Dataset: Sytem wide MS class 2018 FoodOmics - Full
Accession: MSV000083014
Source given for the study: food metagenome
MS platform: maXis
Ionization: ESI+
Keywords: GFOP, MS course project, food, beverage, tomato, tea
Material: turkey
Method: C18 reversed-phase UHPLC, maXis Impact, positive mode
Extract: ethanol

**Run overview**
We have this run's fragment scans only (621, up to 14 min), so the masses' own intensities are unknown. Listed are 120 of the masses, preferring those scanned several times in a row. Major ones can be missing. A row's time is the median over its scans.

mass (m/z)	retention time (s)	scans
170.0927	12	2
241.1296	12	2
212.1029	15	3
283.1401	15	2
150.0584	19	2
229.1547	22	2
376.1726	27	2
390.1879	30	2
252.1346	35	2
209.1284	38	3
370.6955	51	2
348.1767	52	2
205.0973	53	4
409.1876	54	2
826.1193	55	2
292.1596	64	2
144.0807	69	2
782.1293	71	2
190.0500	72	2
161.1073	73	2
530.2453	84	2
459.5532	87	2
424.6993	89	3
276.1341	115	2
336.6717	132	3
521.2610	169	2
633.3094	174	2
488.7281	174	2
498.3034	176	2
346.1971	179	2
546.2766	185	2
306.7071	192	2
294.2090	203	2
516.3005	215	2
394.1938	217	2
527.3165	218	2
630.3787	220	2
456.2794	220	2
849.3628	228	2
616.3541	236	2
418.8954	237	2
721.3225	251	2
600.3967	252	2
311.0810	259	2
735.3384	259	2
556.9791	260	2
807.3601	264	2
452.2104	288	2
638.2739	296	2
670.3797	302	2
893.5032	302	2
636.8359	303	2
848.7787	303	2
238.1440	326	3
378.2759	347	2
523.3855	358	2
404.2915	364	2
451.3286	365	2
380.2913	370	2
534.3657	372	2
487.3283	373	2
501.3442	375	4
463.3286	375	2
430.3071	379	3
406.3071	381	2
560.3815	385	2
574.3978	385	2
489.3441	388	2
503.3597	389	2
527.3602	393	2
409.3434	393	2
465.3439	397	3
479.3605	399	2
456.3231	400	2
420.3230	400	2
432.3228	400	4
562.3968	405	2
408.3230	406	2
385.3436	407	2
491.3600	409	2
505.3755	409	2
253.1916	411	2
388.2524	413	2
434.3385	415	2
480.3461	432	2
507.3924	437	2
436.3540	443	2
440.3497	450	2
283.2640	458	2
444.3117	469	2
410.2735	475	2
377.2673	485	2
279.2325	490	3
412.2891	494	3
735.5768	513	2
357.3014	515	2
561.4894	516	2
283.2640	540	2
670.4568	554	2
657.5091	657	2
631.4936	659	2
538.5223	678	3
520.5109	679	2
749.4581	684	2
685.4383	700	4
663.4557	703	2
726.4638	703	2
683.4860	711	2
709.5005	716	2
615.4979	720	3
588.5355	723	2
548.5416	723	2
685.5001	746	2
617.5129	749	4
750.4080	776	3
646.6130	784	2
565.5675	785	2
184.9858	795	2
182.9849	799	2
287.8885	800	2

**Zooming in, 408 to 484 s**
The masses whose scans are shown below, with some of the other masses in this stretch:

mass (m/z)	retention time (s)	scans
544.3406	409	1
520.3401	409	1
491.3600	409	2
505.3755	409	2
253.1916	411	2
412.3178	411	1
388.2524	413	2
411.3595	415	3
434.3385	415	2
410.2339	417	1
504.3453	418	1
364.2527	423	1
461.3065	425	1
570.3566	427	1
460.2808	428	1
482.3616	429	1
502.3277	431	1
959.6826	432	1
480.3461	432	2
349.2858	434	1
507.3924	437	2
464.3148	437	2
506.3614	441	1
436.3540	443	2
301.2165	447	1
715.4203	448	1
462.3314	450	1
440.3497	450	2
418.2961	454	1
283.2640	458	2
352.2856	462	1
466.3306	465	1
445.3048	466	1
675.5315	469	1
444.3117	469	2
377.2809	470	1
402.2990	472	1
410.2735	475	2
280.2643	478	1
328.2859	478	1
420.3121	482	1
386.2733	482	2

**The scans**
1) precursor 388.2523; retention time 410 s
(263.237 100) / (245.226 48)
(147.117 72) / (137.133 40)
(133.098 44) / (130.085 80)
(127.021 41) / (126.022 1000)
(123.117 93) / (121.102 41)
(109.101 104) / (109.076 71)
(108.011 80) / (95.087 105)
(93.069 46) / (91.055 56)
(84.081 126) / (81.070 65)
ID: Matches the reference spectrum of FA 18:2 amide of taurine: C20H37NO4S, ion [M+H]+. Compound class: N-acyl amide.
Peak assignments: 81.070 = C6H9+; 91.055 = C7H7+; 95.087 = C7H11+; 108.011 = C2H6NO2S+; 109.101 = C8H13+; 121.102 = C9H13+; 123.117 = C9H15+; 126.022 = C2H8NO3S+; 127.021 = C6H7OS+; 137.133 = C10H17+; 147.117 = C11H15+; 245.226 = C18H29+; 263.237 = C18H31O+

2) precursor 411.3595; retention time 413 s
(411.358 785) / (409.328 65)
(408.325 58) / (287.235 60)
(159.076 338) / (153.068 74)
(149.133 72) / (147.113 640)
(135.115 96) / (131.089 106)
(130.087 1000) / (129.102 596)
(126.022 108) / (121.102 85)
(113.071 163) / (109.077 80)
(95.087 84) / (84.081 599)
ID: Probably FA 18:1 amide of lysine, C24H46N2O3, as [M+H]+.
Peak assignments: 84.081 = C5H10N+; 113.071 = C5H9N2O+; 121.102 = C9H13+; 129.102 = C6H13N2O+; 130.087 = C6H12NO2+; 147.113 = C6H15N2O2+; 149.133 = C11H17+; 159.076 = C6H11N2O3+; 411.358 = C24H47N2O3+ precursor

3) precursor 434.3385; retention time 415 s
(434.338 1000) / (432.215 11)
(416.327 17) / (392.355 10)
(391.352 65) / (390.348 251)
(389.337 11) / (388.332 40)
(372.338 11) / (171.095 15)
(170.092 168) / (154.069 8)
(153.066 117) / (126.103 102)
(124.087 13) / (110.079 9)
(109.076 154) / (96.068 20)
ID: Likely formula C25H43N3O3 ([M+H]+, ion C25H44N3O3+). Likely class: Carboxylic acids and derivatives.
Peak assignments: 109.076 = C6H9N2+; 124.087 = C6H10N3+; 126.103 = C6H12N3+; 153.066 = C7H9N2O2+; 170.092 = C7H12N3O2+; 372.338 = C24H42N3+ (loss of CH2O3); 388.332 = C24H42N3O+ (loss of CH2O2); 390.348 = C24H44N3O+ (loss of CO2); 416.327 = C25H42N3O2+ (loss of H2O); 434.338 = C25H44N3O3+ precursor

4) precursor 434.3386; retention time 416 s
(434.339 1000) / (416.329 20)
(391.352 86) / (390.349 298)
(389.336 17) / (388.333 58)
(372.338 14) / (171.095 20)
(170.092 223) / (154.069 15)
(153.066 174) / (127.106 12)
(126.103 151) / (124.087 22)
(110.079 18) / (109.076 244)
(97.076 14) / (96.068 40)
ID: Likely formula C25H43N3O3 ([M+H]+, ion C25H44N3O3+). Likely class: Carboxylic acids and derivatives.
Peak assignments: 97.076 = C5H9N2+; 109.076 = C6H9N2+; 124.087 = C6H10N3+; 126.103 = C6H12N3+; 153.066 = C7H9N2O2+; 170.092 = C7H12N3O2+; 372.338 = C24H42N3+ (loss of CH2O3); 388.333 = C24H42N3O+ (loss of CH2O2); 390.349 = C24H44N3O+ (loss of CO2); 416.329 = C25H42N3O2+ (loss of H2O); 434.339 = C25H44N3O3+ precursor

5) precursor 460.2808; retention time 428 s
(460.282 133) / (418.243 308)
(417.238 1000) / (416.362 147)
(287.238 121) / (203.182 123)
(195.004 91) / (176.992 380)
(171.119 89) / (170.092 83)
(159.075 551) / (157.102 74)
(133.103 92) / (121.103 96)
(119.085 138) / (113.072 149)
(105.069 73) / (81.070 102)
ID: [M+Na]+ of LPE O-16:1, C21H44NO6P. This ion alone may not settle the call.
Peak assignments: 81.070 = C6H9+; 119.085 = C9H11+; 157.102 = C12H13+; 176.992 = C3H7NaO5P+; 195.004 = C3H9NaO6P+; 287.238 = C20H31O+; 417.238 = C19H39NaO6P+ (loss of C2H5N); 460.282 = C21H44NNaO6P+ precursor

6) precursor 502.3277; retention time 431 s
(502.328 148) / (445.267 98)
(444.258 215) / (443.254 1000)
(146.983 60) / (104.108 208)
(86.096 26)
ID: Level 3: C24H50NO6P | [M+Na]+ | LPC O-16:1 or isomer. Double-bond position and branching are not determined. Class: ether lysophosphatidylcholine.
Peak assignments: 86.096 = C5H12N+; 104.108 = C5H14NO+; 443.254 = C21H41NaO6P+ (loss of C3H9N); 445.267 = C21H43NaO6P+ (loss of C3H7N); 502.328 = C24H50NNaO6P+ precursor

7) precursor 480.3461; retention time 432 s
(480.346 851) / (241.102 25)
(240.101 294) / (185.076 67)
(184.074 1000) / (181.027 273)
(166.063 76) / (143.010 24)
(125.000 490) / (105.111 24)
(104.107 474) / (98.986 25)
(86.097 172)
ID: Elutes with scan 6, and together they fit one molecule, C24H50NO6P, as [M+Na]+ there and [M+H]+ here. The ion is then C24H51NO6P+.
Peak assignments: 86.097 = C5H12N+; 104.107 = C5H14NO+; 125.000 = C2H6O4P+; 166.063 = C5H13NO3P+; 181.027 = C5H10O5P+; 184.074 = C5H15NO4P+; 240.101 = C8H19NO5P+; 480.346 = C24H51NO6P+ precursor

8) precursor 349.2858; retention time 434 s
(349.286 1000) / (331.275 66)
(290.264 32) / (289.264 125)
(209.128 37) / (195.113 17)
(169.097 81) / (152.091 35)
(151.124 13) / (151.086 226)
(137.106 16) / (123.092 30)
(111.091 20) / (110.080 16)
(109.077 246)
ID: Ion formula C21H37N2O2+; adduct and structure open.
Peak assignments: 109.077 = C6H9N2+; 111.091 = C6H11N2+; 123.092 = C7H11N2+; 151.086 = C8H11N2O+; 151.124 = C9H15N2+; 169.097 = C8H13N2O2+; 195.113 = C10H15N2O2+; 209.128 = C11H17N2O2+; 289.264 = C19H33N2+ (loss of C2H4O2); 331.275 = C21H35N2O+ (loss of H2O); 349.286 = C21H37N2O2+ precursor

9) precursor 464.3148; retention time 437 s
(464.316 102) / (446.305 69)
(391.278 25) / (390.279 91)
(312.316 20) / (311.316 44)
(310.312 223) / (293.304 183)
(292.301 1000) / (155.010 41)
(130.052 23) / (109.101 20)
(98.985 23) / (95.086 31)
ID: Likely formula C23H46NO6P ([M+H]+, ion C23H47NO6P+). Likely class: Glycerophospholipids.
Ranked candidates for C23H46NO6P [M+H]+: CCCCCC=CCC=CCCCCCCCCNCCOP(=O)(O)OCC(O)CO (in silico) (14%); not listed (86%)
Peak assignments: 155.010 = C3H8O5P+; 292.301 = C20H38N+; 310.312 = C20H40NO+; 390.279 = C20H41NO4P+ (loss of C3H6O2); 446.305 = C23H45NO5P+ (loss of H2O); 464.316 = C23H47NO6P+ precursor

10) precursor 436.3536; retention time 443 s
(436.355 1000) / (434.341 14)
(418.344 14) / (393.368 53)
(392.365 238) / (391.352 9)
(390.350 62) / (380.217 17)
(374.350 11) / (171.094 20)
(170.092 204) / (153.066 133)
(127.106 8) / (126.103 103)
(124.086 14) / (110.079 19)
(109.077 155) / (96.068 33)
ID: Likely formula C25H45N3O3 ([M+H]+, ion C25H46N3O3+). Likely class: Carboxylic acids and derivatives.
Ranked candidates for C25H45N3O3 [M+H]+: CCCCCCCCCCCCCCCCCC(=O)NC(Cc1cncn1C)C(=O)O (in silico) (21%); not listed (79%)
Peak assignments: 109.077 = C6H9N2+; 126.103 = C6H12N3+; 153.066 = C7H9N2O2+; 170.092 = C7H12N3O2+; 390.350 = C24H44N3O+ (loss of CH2O2); 392.365 = C24H46N3O+ (loss of CO2); 418.344 = C25H44N3O2+ (loss of H2O); 436.355 = C25H46N3O3+ precursor

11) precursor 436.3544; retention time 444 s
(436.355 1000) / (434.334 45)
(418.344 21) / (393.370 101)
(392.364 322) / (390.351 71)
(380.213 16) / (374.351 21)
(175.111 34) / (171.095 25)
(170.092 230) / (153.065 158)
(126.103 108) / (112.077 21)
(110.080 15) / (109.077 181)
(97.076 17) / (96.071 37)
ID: Likely formula C25H45N3O3 ([M+H]+, ion C25H46N3O3+). Likely class: Carboxylic acids and derivatives.
Ranked candidates for C25H45N3O3 [M+H]+: CCCCCCCCCCCCCCCCCC(=O)NC(Cc1cncn1C)C(=O)O (in silico) (21%); not listed (79%)
Peak assignments: 109.077 = C6H9N2+; 126.103 = C6H12N3+; 153.065 = C7H9N2O2+; 170.092 = C7H12N3O2+; 175.111 = C10H13N3+•; 392.364 = C24H46N3O+ (loss of CO2); 418.344 = C25H44N3O2+ (loss of H2O); 436.355 = C25H46N3O3+ precursor

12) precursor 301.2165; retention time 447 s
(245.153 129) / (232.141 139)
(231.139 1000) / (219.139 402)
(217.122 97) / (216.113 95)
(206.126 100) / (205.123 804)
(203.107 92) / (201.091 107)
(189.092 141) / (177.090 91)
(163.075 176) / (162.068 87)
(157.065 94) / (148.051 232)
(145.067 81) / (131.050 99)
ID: Ion formula C20H29O2+; adduct and structure open.
Ranked candidates for C20H28O2 [M+H]+: C=C(C)c1cc2c(c(OC)c1O)C1(C)CCCC(C)(C)C1C2 (9%); COc1c(C(C)C)cc2c(c1O)C1=C(CC2)C(C)(C)CCC1 (in silico) (3%); not listed (88%)
Peak assignments: 131.050 = C9H7O+; 148.051 = C9H8O2+•; 157.065 = C11H9O+; 163.075 = C10H11O2+; 177.090 = C11H13O2+; 189.092 = C12H13O2+; 201.091 = C13H13O2+; 203.107 = C13H15O2+ (loss of C7H14); 205.123 = C13H17O2+ (loss of C7H12); 217.122 = C14H17O2+ (loss of C6H12); 219.139 = C14H19O2+ (loss of C6H10); 231.139 = C15H19O2+ (loss of C5H10); 245.153 = C16H21O2+ (loss of C4H8)

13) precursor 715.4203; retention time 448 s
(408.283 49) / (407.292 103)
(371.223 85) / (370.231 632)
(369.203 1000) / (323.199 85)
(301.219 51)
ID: Best ion formula, uncertain: C42H60NaO8+.
Peak assignments: 369.203 = C21H30NaO4+; 370.231 = C27H30O+•; 371.223 = C23H31O4+; 407.292 = C26H40NaO2+

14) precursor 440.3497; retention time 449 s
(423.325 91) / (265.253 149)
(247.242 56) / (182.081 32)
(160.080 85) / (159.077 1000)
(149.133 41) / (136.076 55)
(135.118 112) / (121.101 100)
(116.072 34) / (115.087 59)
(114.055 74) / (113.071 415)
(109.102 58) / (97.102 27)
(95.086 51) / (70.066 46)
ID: C24H45N3O4, seen as [M+H]+: FA 18:1 amide of citrulline. Class: N-acyl amide.
Peak assignments: 95.086 = C7H11+; 97.102 = C7H13+; 109.102 = C8H13+; 113.071 = C5H9N2O+; 114.055 = C5H8NO2+; 115.087 = C5H11N2O+; 121.101 = C9H13+; 135.118 = C10H15+; 149.133 = C11H17+; 159.077 = C6H11N2O3+; 247.242 = C18H31+; 265.253 = C18H33O+

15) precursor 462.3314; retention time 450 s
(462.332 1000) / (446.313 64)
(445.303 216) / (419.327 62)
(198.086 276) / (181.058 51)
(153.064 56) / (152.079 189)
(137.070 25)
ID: Elutes with scan 14, and the two masses fit one molecule, C24H45N3O4, as [M+H]+ there and [M+Na]+ here. Probably FA 18:1 amide of citrulline, C24H45N3O4, as [M+Na]+.
Peak assignments: 137.070 = C7H9N2O+; 152.079 = C5H11N3NaO+; 153.064 = C5H10N2NaO2+; 181.058 = C6H10N2NaO3+; 419.327 = C23H44N2NaO3+ (loss of HNCO); 445.303 = C24H42N2NaO4+ (loss of NH3); 446.313 = C24H43N2NaO4+•; 462.332 = C24H45N3NaO4+ precursor

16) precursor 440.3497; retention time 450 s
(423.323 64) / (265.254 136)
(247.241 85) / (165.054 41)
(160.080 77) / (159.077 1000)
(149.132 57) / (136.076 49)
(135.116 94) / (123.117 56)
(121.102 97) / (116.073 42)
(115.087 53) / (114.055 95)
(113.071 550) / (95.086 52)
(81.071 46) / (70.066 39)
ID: Lipid FA 18:1 amide of citrulline (C24H45N3O4, [M+H]+), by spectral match. (N-acyl amide).
Peak assignments: 81.071 = C6H9+; 95.086 = C7H11+; 113.071 = C5H9N2O+; 114.055 = C5H8NO2+; 115.087 = C5H11N2O+; 121.102 = C9H13+; 123.117 = C9H15+; 135.116 = C10H15+; 149.132 = C11H17+; 159.077 = C6H11N2O3+; 247.241 = C18H31+; 265.254 = C18H33O+; 423.323 = C24H43N2O4+ (loss of NH3)

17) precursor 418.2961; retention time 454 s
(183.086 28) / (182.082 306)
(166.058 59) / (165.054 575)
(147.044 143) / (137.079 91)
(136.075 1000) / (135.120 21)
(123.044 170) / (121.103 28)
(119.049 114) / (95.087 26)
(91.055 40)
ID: Likely formula C25H39NO4 ([M+H]+, ion C25H40NO4+). Likely class: Carboxylic acids and derivatives.
Peak assignments: 91.055 = C7H7+; 119.049 = C8H7O+; 123.044 = C7H7O2+; 136.075 = C8H10NO+; 147.044 = C9H7O2+; 165.054 = C9H9O3+; 182.082 = C9H12NO3+

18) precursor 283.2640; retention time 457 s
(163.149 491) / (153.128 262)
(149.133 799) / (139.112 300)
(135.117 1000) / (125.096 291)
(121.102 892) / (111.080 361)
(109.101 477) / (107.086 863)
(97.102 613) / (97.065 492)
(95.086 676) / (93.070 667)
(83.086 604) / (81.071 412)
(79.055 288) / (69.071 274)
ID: Ion formula C18H35O2+; adduct and structure open. Likely class: Fatty Acyls.
Peak assignments: 79.055 = C6H7+; 81.071 = C6H9+; 83.086 = C6H11+; 93.070 = C7H9+; 95.086 = C7H11+; 97.065 = C6H9O+; 97.102 = C7H13+; 107.086 = C8H11+; 109.101 = C8H13+; 111.080 = C7H11O+; 121.102 = C9H13+; 125.096 = C8H13O+; 135.117 = C10H15+; 139.112 = C9H15O+; 149.133 = C11H17+; 153.128 = C10H17O+

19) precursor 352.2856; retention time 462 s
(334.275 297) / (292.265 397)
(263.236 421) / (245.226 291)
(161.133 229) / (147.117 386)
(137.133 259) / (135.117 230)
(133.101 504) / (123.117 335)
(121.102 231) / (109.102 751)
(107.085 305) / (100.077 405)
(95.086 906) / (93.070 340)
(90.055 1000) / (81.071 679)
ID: Tentatively the lipid FA 18:2 amide of alanine (C21H37NO3, [M+H]+).
Peak assignments: 81.071 = C6H9+; 90.055 = C3H8NO2+; 93.070 = C7H9+; 95.086 = C7H11+; 100.077 = C5H10NO+; 107.085 = C8H11+; 109.102 = C8H13+; 121.102 = C9H13+; 123.117 = C9H15+; 133.101 = C10H13+; 135.117 = C10H15+; 137.133 = C10H17+; 147.117 = C11H15+; 161.133 = C12H17+; 245.226 = C18H29+; 263.236 = C18H31O+ (loss of C3H7NO2); 292.265 = C19H34NO+ (loss of C2H4O2); 334.275 = C21H36NO2+ (loss of H2O)

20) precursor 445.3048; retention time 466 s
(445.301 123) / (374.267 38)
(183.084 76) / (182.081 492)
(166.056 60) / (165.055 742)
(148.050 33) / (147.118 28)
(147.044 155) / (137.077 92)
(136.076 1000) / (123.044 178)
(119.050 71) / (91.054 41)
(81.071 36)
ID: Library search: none. No formula scored well. Small ions: 136.076 C8H10NO+, 123.044 C7H7O2+. Often a marker: 136.076 (tyrosine immonium); isomers are possible.

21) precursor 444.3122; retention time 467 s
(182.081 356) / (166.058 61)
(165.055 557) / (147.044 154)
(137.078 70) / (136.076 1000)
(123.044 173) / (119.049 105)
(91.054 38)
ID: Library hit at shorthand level: FA 18:2 amide of tyrosine | C27H41NO4 | [M+H]+. Belongs to N-acyl amide.
Peak assignments: 91.054 = C7H7+; 119.049 = C8H7O+; 123.044 = C7H7O2+; 136.076 = C8H10NO+; 147.044 = C9H7O2+; 165.055 = C9H9O3+; 182.081 = C9H12NO3+

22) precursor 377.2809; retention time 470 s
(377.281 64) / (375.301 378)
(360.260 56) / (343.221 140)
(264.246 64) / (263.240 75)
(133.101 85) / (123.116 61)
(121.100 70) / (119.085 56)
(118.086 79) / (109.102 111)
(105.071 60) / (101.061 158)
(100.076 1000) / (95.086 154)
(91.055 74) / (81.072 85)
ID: Best ion formula, uncertain: C22H37N2O3+.
Peak assignments: 91.055 = C7H7+; 95.086 = C7H11+; 100.076 = C5H10NO+; 101.061 = C5H9O2+; 109.102 = C8H13+; 118.086 = C5H12NO2+; 119.085 = C9H11+; 123.116 = C9H15+; 133.101 = C10H13+; 377.281 = C22H37N2O3+ precursor

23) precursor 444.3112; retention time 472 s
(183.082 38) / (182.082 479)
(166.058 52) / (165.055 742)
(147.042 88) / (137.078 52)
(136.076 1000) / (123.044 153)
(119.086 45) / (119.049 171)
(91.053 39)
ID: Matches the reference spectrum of FA 18:2 amide of tyrosine: C27H41NO4, ion [M+H]+. (N-acyl amide).
Peak assignments: 119.049 = C8H7O+; 119.086 = C9H11+; 123.044 = C7H7O2+; 136.076 = C8H10NO+; 165.055 = C9H9O3+; 182.082 = C9H12NO3+

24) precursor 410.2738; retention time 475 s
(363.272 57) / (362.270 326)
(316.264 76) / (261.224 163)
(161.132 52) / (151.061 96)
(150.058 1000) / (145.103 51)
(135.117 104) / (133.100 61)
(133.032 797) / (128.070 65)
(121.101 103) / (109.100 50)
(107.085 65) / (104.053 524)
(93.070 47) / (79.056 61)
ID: Likely formula C23H39NO3S ([M+H]+, ion C23H40NO3S+). Likely class: Carboxylic acids and derivatives.
Peak assignments: 93.070 = C7H9+; 104.053 = C4H10NS+; 107.085 = C8H11+; 121.101 = C9H13+; 128.070 = C6H10NO2+; 133.032 = C5H9O2S+; 135.117 = C10H15+; 150.058 = C5H12NO2S+; 161.132 = C12H17+; 261.224 = C15H33OS+; 316.264 = C21H34NO+ (loss of C2H6O2S); 362.270 = C22H36NO3+ (loss of CH4S)

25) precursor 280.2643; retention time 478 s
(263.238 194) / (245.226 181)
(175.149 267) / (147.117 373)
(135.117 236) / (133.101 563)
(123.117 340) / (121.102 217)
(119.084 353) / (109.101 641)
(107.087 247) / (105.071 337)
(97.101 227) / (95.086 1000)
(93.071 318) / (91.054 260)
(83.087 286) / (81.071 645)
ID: Tentatively the lipid FA 18:2 amide (C18H33NO, [M+H]+).
Peak assignments: 83.087 = C6H11+; 91.054 = C7H7+; 95.086 = C7H11+; 97.101 = C7H13+; 105.071 = C8H9+; 107.087 = C8H11+; 109.101 = C8H13+; 121.102 = C9H13+; 123.117 = C9H15+; 133.101 = C10H13+; 135.117 = C10H15+; 147.117 = C11H15+; 245.226 = C18H29+ (loss of H2O + NH3); 263.238 = C18H31O+ (loss of NH3)

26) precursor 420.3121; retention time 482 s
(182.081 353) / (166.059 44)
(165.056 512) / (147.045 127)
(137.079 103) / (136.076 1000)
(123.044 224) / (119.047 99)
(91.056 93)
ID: C25H41NO4, seen as [M+H]+. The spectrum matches Tyr-C16:0, CCCCCCCCCCCCCCCC(=O)NC(Cc1ccc(O)cc1)C(=O)O (MSI level 2). Chain, branch and double-bond positions are not determined. Class: Organic acids and derivatives > Carboxylic acids and derivatives.
Peak assignments: 123.044 = C7H7O2+; 136.076 = C8H10NO+; 147.045 = C9H7O2+; 165.056 = C9H9O3+; 182.081 = C9H12NO3+

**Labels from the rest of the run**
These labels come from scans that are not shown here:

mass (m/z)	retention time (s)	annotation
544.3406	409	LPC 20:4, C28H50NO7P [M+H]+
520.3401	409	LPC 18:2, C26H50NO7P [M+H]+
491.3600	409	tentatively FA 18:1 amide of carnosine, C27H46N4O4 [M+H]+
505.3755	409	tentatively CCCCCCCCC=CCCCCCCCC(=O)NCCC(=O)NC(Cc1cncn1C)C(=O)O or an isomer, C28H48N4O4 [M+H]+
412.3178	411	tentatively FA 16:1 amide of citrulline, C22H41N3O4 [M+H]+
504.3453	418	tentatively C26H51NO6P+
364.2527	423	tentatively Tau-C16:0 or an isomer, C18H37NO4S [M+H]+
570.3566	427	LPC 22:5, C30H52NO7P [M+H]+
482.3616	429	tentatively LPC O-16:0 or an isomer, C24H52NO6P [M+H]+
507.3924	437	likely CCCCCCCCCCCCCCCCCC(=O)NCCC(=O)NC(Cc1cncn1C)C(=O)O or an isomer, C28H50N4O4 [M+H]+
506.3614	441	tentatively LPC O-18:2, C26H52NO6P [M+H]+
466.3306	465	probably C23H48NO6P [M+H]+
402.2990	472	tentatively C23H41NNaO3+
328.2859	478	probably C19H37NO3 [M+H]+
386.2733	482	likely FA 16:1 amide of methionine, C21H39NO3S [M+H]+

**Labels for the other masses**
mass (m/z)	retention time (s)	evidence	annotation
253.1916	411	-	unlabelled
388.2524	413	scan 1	putatively FA 18:2 amide of taurine, C20H37NO4S [M+H]+
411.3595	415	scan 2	likely FA 18:1 amide of lysine, C24H46N2O3 [M+H]+
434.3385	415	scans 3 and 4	probably C25H43N3O3 [M+H]+
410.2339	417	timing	probably [M+Na]+ of the molecule that gives 388.2524 (putatively FA 18:2 amide of taurine)
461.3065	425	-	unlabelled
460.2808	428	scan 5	likely LPE O-16:1, C21H44NO6P [M+Na]+
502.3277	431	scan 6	tentatively LPC O-16:1 or an isomer, C24H50NO6P [M+Na]+
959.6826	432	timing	probably [2M+H]+ of the molecule that gives 502.3277 (tentatively LPC O-16:1 or an isomer)
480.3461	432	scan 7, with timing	probably [M+H]+ of the molecule that gives 502.3277 (tentatively LPC O-16:1 or an isomer)
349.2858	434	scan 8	C21H37N2O2+
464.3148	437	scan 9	probably C23H46NO6P [M+H]+
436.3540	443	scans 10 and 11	probably C25H45N3O3 [M+H]+
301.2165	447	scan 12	C20H29O2+
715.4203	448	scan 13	tentatively C42H60NaO8+
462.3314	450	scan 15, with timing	probably [M+Na]+ of the molecule that gives 440.3497 (putatively FA 18:1 amide of citrulline)
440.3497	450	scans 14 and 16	putatively FA 18:1 amide of citrulline, C24H45N3O4 [M+H]+
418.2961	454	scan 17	probably C25H39NO4 [M+H]+
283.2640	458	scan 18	C18H35O2+
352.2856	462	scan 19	tentatively FA 18:2 amide of alanine, C21H37NO3 [M+H]+
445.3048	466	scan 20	unlabelled
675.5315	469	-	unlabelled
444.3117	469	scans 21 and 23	putatively FA 18:2 amide of tyrosine, C27H41NO4 [M+H]+
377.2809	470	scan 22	tentatively C22H37N2O3+
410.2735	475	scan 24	probably C23H39NO3S [M+H]+
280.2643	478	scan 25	tentatively FA 18:2 amide, C18H33NO [M+H]+
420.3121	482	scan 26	putatively Tyr-C16:0 or an isomer, C25H41NO4 [M+H]+

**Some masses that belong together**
- At 413 s, 2 masses probably come from one molecule, putatively FA 18:2 amide of taurine (C20H37NO4S): 388.2524 [M+H]+ and 410.2339 [M+Na]+.
- At 431 s, 3 masses probably come from one molecule, tentatively LPC O-16:1 or an isomer (C24H50NO6P): 502.3277 [M+Na]+, 480.3461 [M+H]+ and 959.6826 [2M+H]+.
- At 450 s, 2 masses probably come from one molecule, putatively FA 18:1 amide of citrulline (C24H45N3O4): 440.3497 [M+H]+ and 462.3314 [M+Na]+.